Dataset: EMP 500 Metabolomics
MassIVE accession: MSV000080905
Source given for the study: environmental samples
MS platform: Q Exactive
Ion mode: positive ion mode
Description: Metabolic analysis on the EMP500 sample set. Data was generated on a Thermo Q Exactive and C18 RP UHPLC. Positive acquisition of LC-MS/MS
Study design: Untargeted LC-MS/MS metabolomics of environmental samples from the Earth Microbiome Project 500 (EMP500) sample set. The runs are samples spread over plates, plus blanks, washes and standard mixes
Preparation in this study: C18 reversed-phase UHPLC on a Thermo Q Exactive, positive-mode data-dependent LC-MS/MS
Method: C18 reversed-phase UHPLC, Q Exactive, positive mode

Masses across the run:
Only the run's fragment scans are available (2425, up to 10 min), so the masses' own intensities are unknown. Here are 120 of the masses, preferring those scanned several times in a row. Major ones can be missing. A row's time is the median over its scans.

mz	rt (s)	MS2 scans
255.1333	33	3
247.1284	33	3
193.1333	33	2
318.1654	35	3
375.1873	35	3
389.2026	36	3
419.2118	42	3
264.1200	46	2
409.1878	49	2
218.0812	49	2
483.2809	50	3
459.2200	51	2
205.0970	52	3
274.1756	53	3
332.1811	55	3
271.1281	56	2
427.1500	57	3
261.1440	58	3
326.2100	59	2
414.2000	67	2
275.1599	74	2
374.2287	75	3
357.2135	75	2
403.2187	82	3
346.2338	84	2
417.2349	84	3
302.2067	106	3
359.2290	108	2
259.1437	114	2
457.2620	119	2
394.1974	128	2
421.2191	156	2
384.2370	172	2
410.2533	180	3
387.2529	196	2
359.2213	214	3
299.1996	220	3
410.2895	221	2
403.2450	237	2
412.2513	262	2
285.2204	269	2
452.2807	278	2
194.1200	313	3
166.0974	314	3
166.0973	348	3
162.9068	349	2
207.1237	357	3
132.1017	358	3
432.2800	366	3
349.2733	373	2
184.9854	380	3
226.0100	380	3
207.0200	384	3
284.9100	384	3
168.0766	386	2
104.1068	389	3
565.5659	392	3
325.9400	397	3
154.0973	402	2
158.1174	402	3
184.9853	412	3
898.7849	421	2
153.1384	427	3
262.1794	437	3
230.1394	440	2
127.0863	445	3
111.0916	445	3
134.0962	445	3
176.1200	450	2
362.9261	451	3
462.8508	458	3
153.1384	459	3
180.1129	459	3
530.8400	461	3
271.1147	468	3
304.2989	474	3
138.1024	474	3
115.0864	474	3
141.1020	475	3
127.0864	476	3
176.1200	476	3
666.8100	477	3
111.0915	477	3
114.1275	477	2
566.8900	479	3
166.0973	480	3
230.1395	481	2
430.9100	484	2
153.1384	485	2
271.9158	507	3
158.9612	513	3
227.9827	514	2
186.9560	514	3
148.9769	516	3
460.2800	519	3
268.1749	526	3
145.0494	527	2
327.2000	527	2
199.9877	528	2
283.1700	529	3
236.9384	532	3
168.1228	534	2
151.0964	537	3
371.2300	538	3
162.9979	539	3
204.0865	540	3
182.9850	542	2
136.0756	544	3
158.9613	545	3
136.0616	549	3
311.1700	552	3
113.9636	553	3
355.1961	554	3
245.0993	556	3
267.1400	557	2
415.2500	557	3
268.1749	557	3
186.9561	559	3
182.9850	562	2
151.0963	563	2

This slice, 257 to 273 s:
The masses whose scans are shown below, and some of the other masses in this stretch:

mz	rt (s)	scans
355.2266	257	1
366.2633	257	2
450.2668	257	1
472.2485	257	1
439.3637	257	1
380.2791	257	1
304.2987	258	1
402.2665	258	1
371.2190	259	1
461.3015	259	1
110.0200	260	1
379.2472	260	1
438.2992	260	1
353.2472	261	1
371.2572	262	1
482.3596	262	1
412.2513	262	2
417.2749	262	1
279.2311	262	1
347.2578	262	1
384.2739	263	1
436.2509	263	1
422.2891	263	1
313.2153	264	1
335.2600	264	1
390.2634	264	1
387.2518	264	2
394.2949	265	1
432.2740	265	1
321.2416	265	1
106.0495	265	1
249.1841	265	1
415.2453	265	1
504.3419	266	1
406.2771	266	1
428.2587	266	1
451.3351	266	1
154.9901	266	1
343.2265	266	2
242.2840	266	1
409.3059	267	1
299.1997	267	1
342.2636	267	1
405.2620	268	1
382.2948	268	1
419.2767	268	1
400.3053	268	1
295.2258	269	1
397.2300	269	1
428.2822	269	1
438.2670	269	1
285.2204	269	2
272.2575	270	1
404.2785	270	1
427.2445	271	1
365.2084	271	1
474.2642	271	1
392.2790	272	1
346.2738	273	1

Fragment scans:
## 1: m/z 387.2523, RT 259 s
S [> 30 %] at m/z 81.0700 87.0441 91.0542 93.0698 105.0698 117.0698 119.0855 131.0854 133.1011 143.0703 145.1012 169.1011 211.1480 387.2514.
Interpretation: The ion is C24H35O4+. Estimated probability 0.99.
Peaks:
81.0700: C6H9+
87.0441: C4H7O2+
91.0542: C7H7+
93.0698: C7H9+
105.0698: C8H9+
117.0698: C9H9+
119.0855: C9H11+
131.0854: C10H11+
133.1011: C10H13+
143.0703: C7H11O3+
145.1012: C11H13+
169.1011: C13H13+
211.1480: C16H19+
387.2514: C24H35O4+ precursor

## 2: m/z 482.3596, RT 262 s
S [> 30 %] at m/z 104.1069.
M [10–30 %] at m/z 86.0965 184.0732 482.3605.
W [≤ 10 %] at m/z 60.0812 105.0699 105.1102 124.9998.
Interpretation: [M+H]+ of LPC O-16:0, C24H52NO6P; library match, given at the level the spectrum supports. The spectrum gives chain length, not branching or attachment site.
Peaks:
60.0812: C3H10N+
86.0965: C5H12N+
104.1069: C5H14NO+
124.9998: C2H6O4P+
184.0732: C5H15NO4P+
482.3605: C24H53NO6P+ precursor

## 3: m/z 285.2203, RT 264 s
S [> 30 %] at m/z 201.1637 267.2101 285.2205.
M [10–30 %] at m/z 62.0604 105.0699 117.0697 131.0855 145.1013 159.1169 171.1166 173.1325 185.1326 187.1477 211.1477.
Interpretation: Tentatively the lipid FA 20:5 (C20H30O2, [M+H-H2O]+). Estimated probability 0.67.
Peaks:
105.0699: C8H9+
117.0697: C9H9+
131.0855: C10H11+
145.1013: C11H13+
159.1169: C12H15+
171.1166: C13H15+
173.1325: C13H17+
185.1326: C14H17+
187.1477: C14H19+
201.1637: C15H21+
211.1477: C16H19+
267.2101: C20H27+
285.2205: C20H29O+ precursor

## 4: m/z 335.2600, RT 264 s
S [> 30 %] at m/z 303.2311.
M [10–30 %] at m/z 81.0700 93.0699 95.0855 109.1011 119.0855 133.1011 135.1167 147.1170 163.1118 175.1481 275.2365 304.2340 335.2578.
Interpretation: Fragments with one fitting formula: 163.1118 C11H15O+, 147.1170 C11H15+, 135.1167 C10H15+, 133.1011 C10H13+, 119.0855 C9H11+, 109.1011 C8H13+, 95.0855 C7H11+, 93.0699 C7H9+, 81.0700 C6H9+. Formula: undetermined. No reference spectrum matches.

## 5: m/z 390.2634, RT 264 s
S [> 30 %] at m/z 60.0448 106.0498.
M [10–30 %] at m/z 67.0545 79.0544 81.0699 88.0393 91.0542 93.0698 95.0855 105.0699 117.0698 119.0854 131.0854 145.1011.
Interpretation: Ion C23H36NO4+, likely [M+H]+ of C23H35NO4; structure open. Estimated probability 0.94. Likely class: Carboxylic acids and derivatives.
Peaks:
60.0448: C2H6NO+
67.0545: C5H7+
79.0544: C6H7+
81.0699: C6H9+
88.0393: C3H6NO2+
91.0542: C7H7+
93.0698: C7H9+
95.0855: C7H11+
105.0699: C8H9+
106.0498: C3H8NO3+
117.0698: C9H9+
119.0854: C9H11+
131.0854: C10H11+
145.1011: C11H13+

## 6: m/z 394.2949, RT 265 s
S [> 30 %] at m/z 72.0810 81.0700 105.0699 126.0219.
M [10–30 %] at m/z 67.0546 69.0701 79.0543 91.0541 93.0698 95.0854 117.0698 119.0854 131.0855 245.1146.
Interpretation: Tentative composition C23H40NO4+. Estimated probability 0.76.
Peaks:
67.0546: C5H7+
69.0701: C5H9+
72.0810: C4H10N+
79.0543: C6H7+
81.0700: C6H9+
91.0541: C7H7+
93.0698: C7H9+
95.0854: C7H11+
105.0699: C8H9+
117.0698: C9H9+
119.0854: C9H11+
131.0855: C10H11+

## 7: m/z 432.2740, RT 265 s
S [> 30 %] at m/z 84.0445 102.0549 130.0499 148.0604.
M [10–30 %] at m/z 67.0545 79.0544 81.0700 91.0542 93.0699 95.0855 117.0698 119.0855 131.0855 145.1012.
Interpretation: Likely the lipid FA 20:5 amide of glutamic acid (C25H37NO5, [M+H]+). Estimated probability 0.71.
Peaks:
67.0545: C5H7+
79.0544: C6H7+
81.0700: C6H9+
84.0445: C4H6NO+
91.0542: C7H7+
93.0699: C7H9+
95.0855: C7H11+
102.0549: C4H8NO2+
117.0698: C9H9+
119.0855: C9H11+
130.0499: C5H8NO3+
131.0855: C10H11+
145.1012: C11H13+
148.0604: C5H10NO4+

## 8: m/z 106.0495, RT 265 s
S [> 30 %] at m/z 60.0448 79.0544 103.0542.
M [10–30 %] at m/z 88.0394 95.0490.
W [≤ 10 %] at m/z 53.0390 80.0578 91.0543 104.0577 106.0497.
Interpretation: The ion is C3H8NO3+. May be an in-source fragment. Estimated probability 1.00.
Peaks:
60.0448: C2H6NO+
88.0394: C3H6NO2+
106.0497: C3H8NO3+ precursor

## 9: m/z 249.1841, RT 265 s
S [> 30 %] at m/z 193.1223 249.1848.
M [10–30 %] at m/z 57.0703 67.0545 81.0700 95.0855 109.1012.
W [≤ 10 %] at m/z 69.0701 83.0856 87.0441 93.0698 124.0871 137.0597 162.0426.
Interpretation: Ion C16H25O2+, likely [M+H]+ of C16H24O2; structure open. Estimated probability 0.84.
Candidates for C16H24O2 [M+H]+, with the chance of each:
0.22 3',5'-Bis(tert-butyl)-4'-hydroxyacetophenone, CC(=O)c1cc(C(C)(C)C)c(O)c(C(C)(C)C)c1
0.05 1-(3,5-ditert-butyl-2-hydroxyphenyl)ethanone, CC(=O)c1cc(C(C)(C)C)cc(C(C)(C)C)c1O
0.73 none of these
Peaks:
57.0703: C4H9+
67.0545: C5H7+
69.0701: C5H9+
81.0700: C6H9+
83.0856: C6H11+
87.0441: C4H7O2+
93.0698: C7H9+
95.0855: C7H11+
109.1012: C8H13+
137.0597: C8H9O2+
193.1223: C12H17O2+
249.1848: C16H25O2+ precursor

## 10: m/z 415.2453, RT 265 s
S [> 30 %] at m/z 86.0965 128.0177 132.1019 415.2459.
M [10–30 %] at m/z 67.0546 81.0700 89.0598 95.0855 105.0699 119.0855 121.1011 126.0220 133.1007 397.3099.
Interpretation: Fragments with one fitting formula: 133.1007 C10H13+, 132.1019 C6H14NO2+, 121.1011 C9H13+, 119.0855 C9H11+, 105.0699 C8H9+, 95.0855 C7H11+, 89.0598 C4H9O2+, 86.0965 C5H12N+, 81.0700 C6H9+, 67.0546 C5H7+. Formula: undetermined. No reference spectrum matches.

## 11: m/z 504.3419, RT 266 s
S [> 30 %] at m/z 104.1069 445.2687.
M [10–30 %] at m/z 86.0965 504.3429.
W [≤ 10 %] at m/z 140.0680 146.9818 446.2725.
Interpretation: Appears at about the same time as scan 2, and together they fit one molecule, C24H52NO6P, as [M+H]+ there and [M+Na]+ here. Tentatively the lipid LPC O-16:0 (C24H52NO6P, [M+Na]+). Estimated probability 0.64.
Peaks:
86.0965: C5H12N+
104.1069: C5H14NO+
146.9818: C2H5NaO4P+
445.2687: C21H43NaO6P+
504.3429: C24H52NNaO6P+ precursor

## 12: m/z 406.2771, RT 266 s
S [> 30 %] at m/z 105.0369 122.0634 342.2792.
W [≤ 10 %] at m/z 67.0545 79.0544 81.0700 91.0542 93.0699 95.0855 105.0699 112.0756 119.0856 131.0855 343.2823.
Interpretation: Tentative composition C24H40NO2S+. Estimated probability 0.66.
Peaks:
67.0545: C5H7+
79.0544: C6H7+
81.0700: C6H9+
91.0542: C7H7+
93.0699: C7H9+
95.0855: C7H11+
105.0369: C4H9OS+
105.0699: C8H9+
112.0756: C6H10NO+
119.0856: C9H11+
122.0634: C4H12NOS+
131.0855: C10H11+
342.2792: C23H36NO+

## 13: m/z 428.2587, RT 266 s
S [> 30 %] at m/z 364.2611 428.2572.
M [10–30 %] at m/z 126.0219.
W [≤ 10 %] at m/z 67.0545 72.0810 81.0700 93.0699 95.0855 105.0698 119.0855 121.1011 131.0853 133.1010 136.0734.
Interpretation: Fragments with one fitting formula: 133.1010 C10H13+, 131.0853 C10H11+, 121.1011 C9H13+, 119.0855 C9H11+, 105.0698 C8H9+, 95.0855 C7H11+, 93.0699 C7H9+, 81.0700 C6H9+, 72.0810 C4H10N+, 67.0545 C5H7+. Formula: undetermined. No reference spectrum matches.

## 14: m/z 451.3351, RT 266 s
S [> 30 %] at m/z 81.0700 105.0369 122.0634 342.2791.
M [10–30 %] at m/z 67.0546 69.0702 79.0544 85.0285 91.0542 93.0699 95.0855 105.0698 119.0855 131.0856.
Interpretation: Fragments with one fitting formula: 131.0856 C10H11+, 119.0855 C9H11+, 105.0698 C8H9+, 95.0855 C7H11+, 93.0699 C7H9+, 91.0542 C7H7+, 85.0285 C4H5O2+, 81.0700 C6H9+, 79.0544 C6H7+, 69.0702 C5H9+, 67.0546 C5H7+. Formula candidates: C26H47N2O2S+, score 0.15. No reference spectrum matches.

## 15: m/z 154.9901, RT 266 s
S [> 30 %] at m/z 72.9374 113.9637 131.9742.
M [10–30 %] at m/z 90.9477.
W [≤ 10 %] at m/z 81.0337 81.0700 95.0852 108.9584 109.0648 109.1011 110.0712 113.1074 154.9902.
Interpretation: Reads as inorganic or metal-containing ion. Estimated probability 0.80.

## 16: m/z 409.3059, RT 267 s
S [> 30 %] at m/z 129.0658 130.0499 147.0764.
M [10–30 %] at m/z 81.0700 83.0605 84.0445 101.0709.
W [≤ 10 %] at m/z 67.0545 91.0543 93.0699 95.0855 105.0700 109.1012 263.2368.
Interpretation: Tentatively the lipid FA 18:2 amide of glutamine (C23H40N2O4, [M+H]+). Estimated probability 0.53.
Peaks:
67.0545: C5H7+
81.0700: C6H9+
83.0605: C4H7N2+
84.0445: C4H6NO+
91.0543: C7H7+
93.0699: C7H9+
95.0855: C7H11+
101.0709: C4H9N2O+
105.0700: C8H9+
109.1012: C8H13+
129.0658: C5H9N2O2+
130.0499: C5H8NO3+
147.0764: C5H11N2O3+
263.2368: C18H31O+

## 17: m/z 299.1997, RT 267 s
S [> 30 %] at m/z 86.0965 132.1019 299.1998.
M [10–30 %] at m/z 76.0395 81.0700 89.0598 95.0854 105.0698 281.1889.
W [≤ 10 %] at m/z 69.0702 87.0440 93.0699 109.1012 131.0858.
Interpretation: Mass differences fit H2O to 281.1889. Fragments with one fitting formula: 131.0858 C10H11+, 109.1012 C8H13+, 105.0698 C8H9+, 95.0854 C7H11+, 93.0699 C7H9+, 89.0598 C4H9O2+, 87.0440 C4H7O2+, 86.0965 C5H12N+, 81.0700 C6H9+, 76.0395 C2H6NO2+, 69.0702 C5H9+. Formula: undetermined. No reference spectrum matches.

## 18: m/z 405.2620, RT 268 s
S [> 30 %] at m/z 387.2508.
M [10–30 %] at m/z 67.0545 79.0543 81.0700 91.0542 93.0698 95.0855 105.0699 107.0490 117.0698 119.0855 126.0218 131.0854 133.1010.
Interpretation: Tentative composition C24H37O5+. Estimated probability 0.80.
Candidates for C24H36O5 [M+H]+, with the chance of each:
0.23 stolonoxide E, O=C(O)CC1CCC(C2CCC(CCCCCCC3C=CC=CC=CC3)O2)OO1
0.10 C#CCCCCCCCC=CC#CCCCC1(OC)CCC(CC(=O)OC)OO1
0.67 none of these
Peaks:
67.0545: C5H7+
79.0543: C6H7+
81.0700: C6H9+
91.0542: C7H7+
93.0698: C7H9+
95.0855: C7H11+
105.0699: C8H9+
107.0490: C7H7O+
117.0698: C9H9+
119.0855: C9H11+
131.0854: C10H11+
133.1010: C10H13+

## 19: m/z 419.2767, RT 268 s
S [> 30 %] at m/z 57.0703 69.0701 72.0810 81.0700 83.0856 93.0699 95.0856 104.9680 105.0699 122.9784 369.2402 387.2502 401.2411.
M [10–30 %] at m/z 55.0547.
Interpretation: Ion C23H40NaO5+, likely [M+Na]+ of C23H40O5; structure open. This scan alone may not settle the call. Estimated probability 0.88.
Candidates for C23H40O5 [M+Na]+, with the chance of each:
0.21 CCCCCCCCC(C)C(O)=CC(C)CCC=C(C(=O)OC)C(O)C(C)=O
0.04 CCCCC(C)CC(O)C=CC1C(O)CC(=O)C1CCCCCCC(=O)OC
0.03 CCCCC(C)(O)CC=CC1CCC(=O)C1CCCCCCC(=O)C(O)OC
0.72 none of these
Peaks:
55.0547: C4H7+
57.0703: C4H9+
69.0701: C5H9+
81.0700: C6H9+
83.0856: C6H11+
93.0699: C7H9+
95.0856: C7H11+
105.0699: C8H9+
387.2502: C22H36NaO4+

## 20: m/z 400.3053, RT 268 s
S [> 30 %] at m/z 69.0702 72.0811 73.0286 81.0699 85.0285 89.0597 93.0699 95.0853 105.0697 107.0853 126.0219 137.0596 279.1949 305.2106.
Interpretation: Tentative composition C22H42NO5+. Estimated probability 0.87.
Peaks:
69.0702: C5H9+
72.0811: C4H10N+
73.0286: C3H5O2+
81.0699: C6H9+
85.0285: C4H5O2+
93.0699: C7H9+
95.0853: C7H11+
105.0697: C8H9+
107.0853: C8H11+
137.0596: C8H9O2+
305.2106: C19H29O3+

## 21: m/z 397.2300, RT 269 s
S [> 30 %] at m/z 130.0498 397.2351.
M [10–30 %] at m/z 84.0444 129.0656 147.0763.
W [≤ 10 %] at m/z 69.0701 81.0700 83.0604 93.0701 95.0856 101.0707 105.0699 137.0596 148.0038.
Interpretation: Fragments with one fitting formula: 147.0763 C5H11N2O3+, 130.0498 C5H8NO3+, 129.0656 C5H9N2O2+, 105.0699 C8H9+, 101.0707 C4H9N2O+, 95.0856 C7H11+, 93.0701 C7H9+, 84.0444 C4H6NO+, 83.0604 C4H7N2+, 81.0700 C6H9+, 69.0701 C5H9+. Formula: undetermined. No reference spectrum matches.

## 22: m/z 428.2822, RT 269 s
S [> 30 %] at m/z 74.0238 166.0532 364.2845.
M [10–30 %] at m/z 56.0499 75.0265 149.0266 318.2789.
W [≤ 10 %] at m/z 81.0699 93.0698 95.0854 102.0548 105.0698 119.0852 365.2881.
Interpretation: Ion C23H42NO4S+, likely [M+H]+ of C23H41NO4S; structure open. Estimated probability 0.96. Likely class: Carboxylic acids and derivatives.
Peaks:
56.0499: C3H6N+
74.0238: C2H4NO2+
75.0265: C3H7S+
81.0699: C6H9+
93.0698: C7H9+
95.0854: C7H11+
102.0548: C4H8NO2+
105.0698: C8H9+
119.0852: C9H11+
149.0266: C5H9O3S+
166.0532: C5H12NO3S+
318.2789: C21H36NO+
364.2845: C22H38NO3+

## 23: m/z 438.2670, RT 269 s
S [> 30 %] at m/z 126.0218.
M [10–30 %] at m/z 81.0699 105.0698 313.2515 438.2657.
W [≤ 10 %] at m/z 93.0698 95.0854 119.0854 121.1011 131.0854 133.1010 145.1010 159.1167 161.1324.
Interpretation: Tentatively the lipid FA 22:5 amide of taurine (C24H39NO4S, [M+H]+). Estimated probability 0.54.
Peaks:
81.0699: C6H9+
93.0698: C7H9+
95.0854: C7H11+
105.0698: C8H9+
119.0854: C9H11+
121.1011: C9H13+
126.0218: C2H8NO3S+
131.0854: C10H11+
133.1010: C10H13+
145.1010: C11H13+
159.1167: C12H15+
161.1324: C12H17+
313.2515: C22H33O+
438.2657: C24H40NO4S+ precursor

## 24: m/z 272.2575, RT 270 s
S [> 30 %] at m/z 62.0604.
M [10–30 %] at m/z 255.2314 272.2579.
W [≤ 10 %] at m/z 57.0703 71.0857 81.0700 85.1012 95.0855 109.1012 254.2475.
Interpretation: Myristoyl Ethanolamide, C16H33NO2, [M+H]+, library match (level 2). SMILES CCCCCCCCCCCCCC(=O)NCCO Chain, branch and double-bond positions are not determined. (Organonitrogen compounds).
Peaks:
57.0703: C4H9+
62.0604: C2H8NO+
71.0857: C5H11+
81.0700: C6H9+
85.1012: C6H13+
95.0855: C7H11+
254.2475: C16H32NO+
272.2579: C16H34NO2+ precursor

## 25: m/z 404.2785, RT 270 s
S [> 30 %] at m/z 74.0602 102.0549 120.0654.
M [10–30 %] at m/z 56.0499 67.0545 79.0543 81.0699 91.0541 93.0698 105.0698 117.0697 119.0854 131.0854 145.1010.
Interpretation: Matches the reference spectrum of FA 20:5 amide of threonine: C24H37NO4, ion [M+H]+. (N-acyl amide).
Peaks:
56.0499: C3H6N+
67.0545: C5H7+
74.0602: C3H8NO+
79.0543: C6H7+
81.0699: C6H9+
91.0541: C7H7+
93.0698: C7H9+
102.0549: C4H8NO2+
105.0698: C8H9+
117.0697: C9H9+
119.0854: C9H11+
120.0654: C4H10NO3+
131.0854: C10H11+
145.1010: C11H13+

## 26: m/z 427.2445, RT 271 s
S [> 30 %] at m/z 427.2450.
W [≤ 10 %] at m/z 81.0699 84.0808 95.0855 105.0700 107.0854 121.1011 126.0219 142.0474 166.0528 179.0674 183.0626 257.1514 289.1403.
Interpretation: Fragments with one fitting formula: 121.1011 C9H13+, 107.0854 C8H11+, 105.0700 C8H9+, 95.0855 C7H11+, 84.0808 C5H10N+, 81.0699 C6H9+. Formula: undetermined. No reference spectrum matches.

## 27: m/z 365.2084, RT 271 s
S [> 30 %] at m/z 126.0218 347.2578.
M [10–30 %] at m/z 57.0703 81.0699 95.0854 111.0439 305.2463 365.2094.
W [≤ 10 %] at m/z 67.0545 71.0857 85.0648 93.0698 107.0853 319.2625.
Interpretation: Tentative composition C19H34KO4+. This ion alone may not settle the call.

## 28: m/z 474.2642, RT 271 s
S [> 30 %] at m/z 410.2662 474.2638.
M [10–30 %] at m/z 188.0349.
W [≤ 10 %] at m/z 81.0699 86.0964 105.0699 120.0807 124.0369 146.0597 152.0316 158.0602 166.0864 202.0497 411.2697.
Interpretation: Tentative composition C25H41NNaO4S+. Estimated probability 0.56.
Peaks:
81.0699: C6H9+
86.0964: C5H12N+
105.0699: C8H9+
120.0807: C8H10N+
124.0369: C4H7NNaO2+
146.0597: C9H8NO+
152.0316: C5H7NNaO3+
166.0864: C9H12NO2+
202.0497: C11H8NO3+
410.2662: C24H37NNaO3+
474.2638: C25H41NNaO4S+ precursor

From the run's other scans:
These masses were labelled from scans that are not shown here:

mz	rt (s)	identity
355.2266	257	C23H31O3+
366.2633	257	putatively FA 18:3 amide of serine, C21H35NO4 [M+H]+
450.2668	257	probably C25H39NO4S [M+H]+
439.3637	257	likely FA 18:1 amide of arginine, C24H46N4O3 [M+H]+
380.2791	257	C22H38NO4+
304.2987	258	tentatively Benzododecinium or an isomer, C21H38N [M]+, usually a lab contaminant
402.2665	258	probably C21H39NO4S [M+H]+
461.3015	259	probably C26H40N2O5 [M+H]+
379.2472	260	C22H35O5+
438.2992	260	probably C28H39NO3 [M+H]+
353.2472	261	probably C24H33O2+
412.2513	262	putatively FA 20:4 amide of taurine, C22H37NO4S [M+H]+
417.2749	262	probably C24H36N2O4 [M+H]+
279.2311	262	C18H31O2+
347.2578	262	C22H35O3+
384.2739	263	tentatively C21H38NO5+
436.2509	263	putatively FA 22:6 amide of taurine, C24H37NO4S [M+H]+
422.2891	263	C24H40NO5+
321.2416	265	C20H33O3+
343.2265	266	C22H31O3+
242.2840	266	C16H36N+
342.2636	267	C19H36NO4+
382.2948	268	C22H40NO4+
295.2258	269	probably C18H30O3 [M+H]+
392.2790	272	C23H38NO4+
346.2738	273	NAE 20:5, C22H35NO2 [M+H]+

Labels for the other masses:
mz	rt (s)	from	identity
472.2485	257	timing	probably [M+Na]+ of the molecule that gives 450.2668 (C25H39NO4S)
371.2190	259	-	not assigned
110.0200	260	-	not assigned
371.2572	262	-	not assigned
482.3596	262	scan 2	putatively LPC O-16:0, C24H52NO6P [M+H]+
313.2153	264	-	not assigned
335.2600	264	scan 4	not assigned
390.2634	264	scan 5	probably C23H35NO4 [M+H]+
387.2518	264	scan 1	C24H35O4+
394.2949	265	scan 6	tentatively C23H40NO4+
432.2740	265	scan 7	likely FA 20:5 amide of glutamic acid, C25H37NO5 [M+H]+
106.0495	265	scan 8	C3H8NO3+
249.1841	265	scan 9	probably C16H24O2 [M+H]+
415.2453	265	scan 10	not assigned
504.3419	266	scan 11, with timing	probably [M+Na]+ of the molecule that gives 482.3596 (putatively LPC O-16:0)
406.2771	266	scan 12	tentatively C24H40NO2S+
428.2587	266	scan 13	not assigned
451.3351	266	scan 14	not assigned
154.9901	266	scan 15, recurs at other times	probably an inorganic or metal-containing ion (perhaps background, or a peak's tail)
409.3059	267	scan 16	tentatively FA 18:2 amide of glutamine, C23H40N2O4 [M+H]+
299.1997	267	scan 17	not assigned
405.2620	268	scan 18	tentatively C24H37O5+
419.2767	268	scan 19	probably C23H40O5 [M+Na]+
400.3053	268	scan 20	tentatively C22H42NO5+
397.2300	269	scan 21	not assigned
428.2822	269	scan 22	probably C23H41NO4S [M+H]+
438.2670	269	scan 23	tentatively FA 22:5 amide of taurine, C24H39NO4S [M+H]+
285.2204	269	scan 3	tentatively FA 20:5, C20H30O2 [M+H-H2O]+
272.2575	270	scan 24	putatively Myristoyl Ethanolamide or an isomer, C16H33NO2 [M+H]+
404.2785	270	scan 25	putatively FA 20:5 amide of threonine, C24H37NO4 [M+H]+
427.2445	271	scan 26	not assigned
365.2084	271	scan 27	tentatively C19H34KO4+
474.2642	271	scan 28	tentatively C25H41NNaO4S+

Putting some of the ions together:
- At 257 s, 2 masses probably come from one molecule, C25H39NO4S: 450.2668 [M+H]+ and 472.2485 [M+Na]+.
- At 262 s, 2 masses probably come from one molecule, putatively LPC O-16:0 (C24H52NO6P): 482.3596 [M+H]+ and 504.3419 [M+Na]+.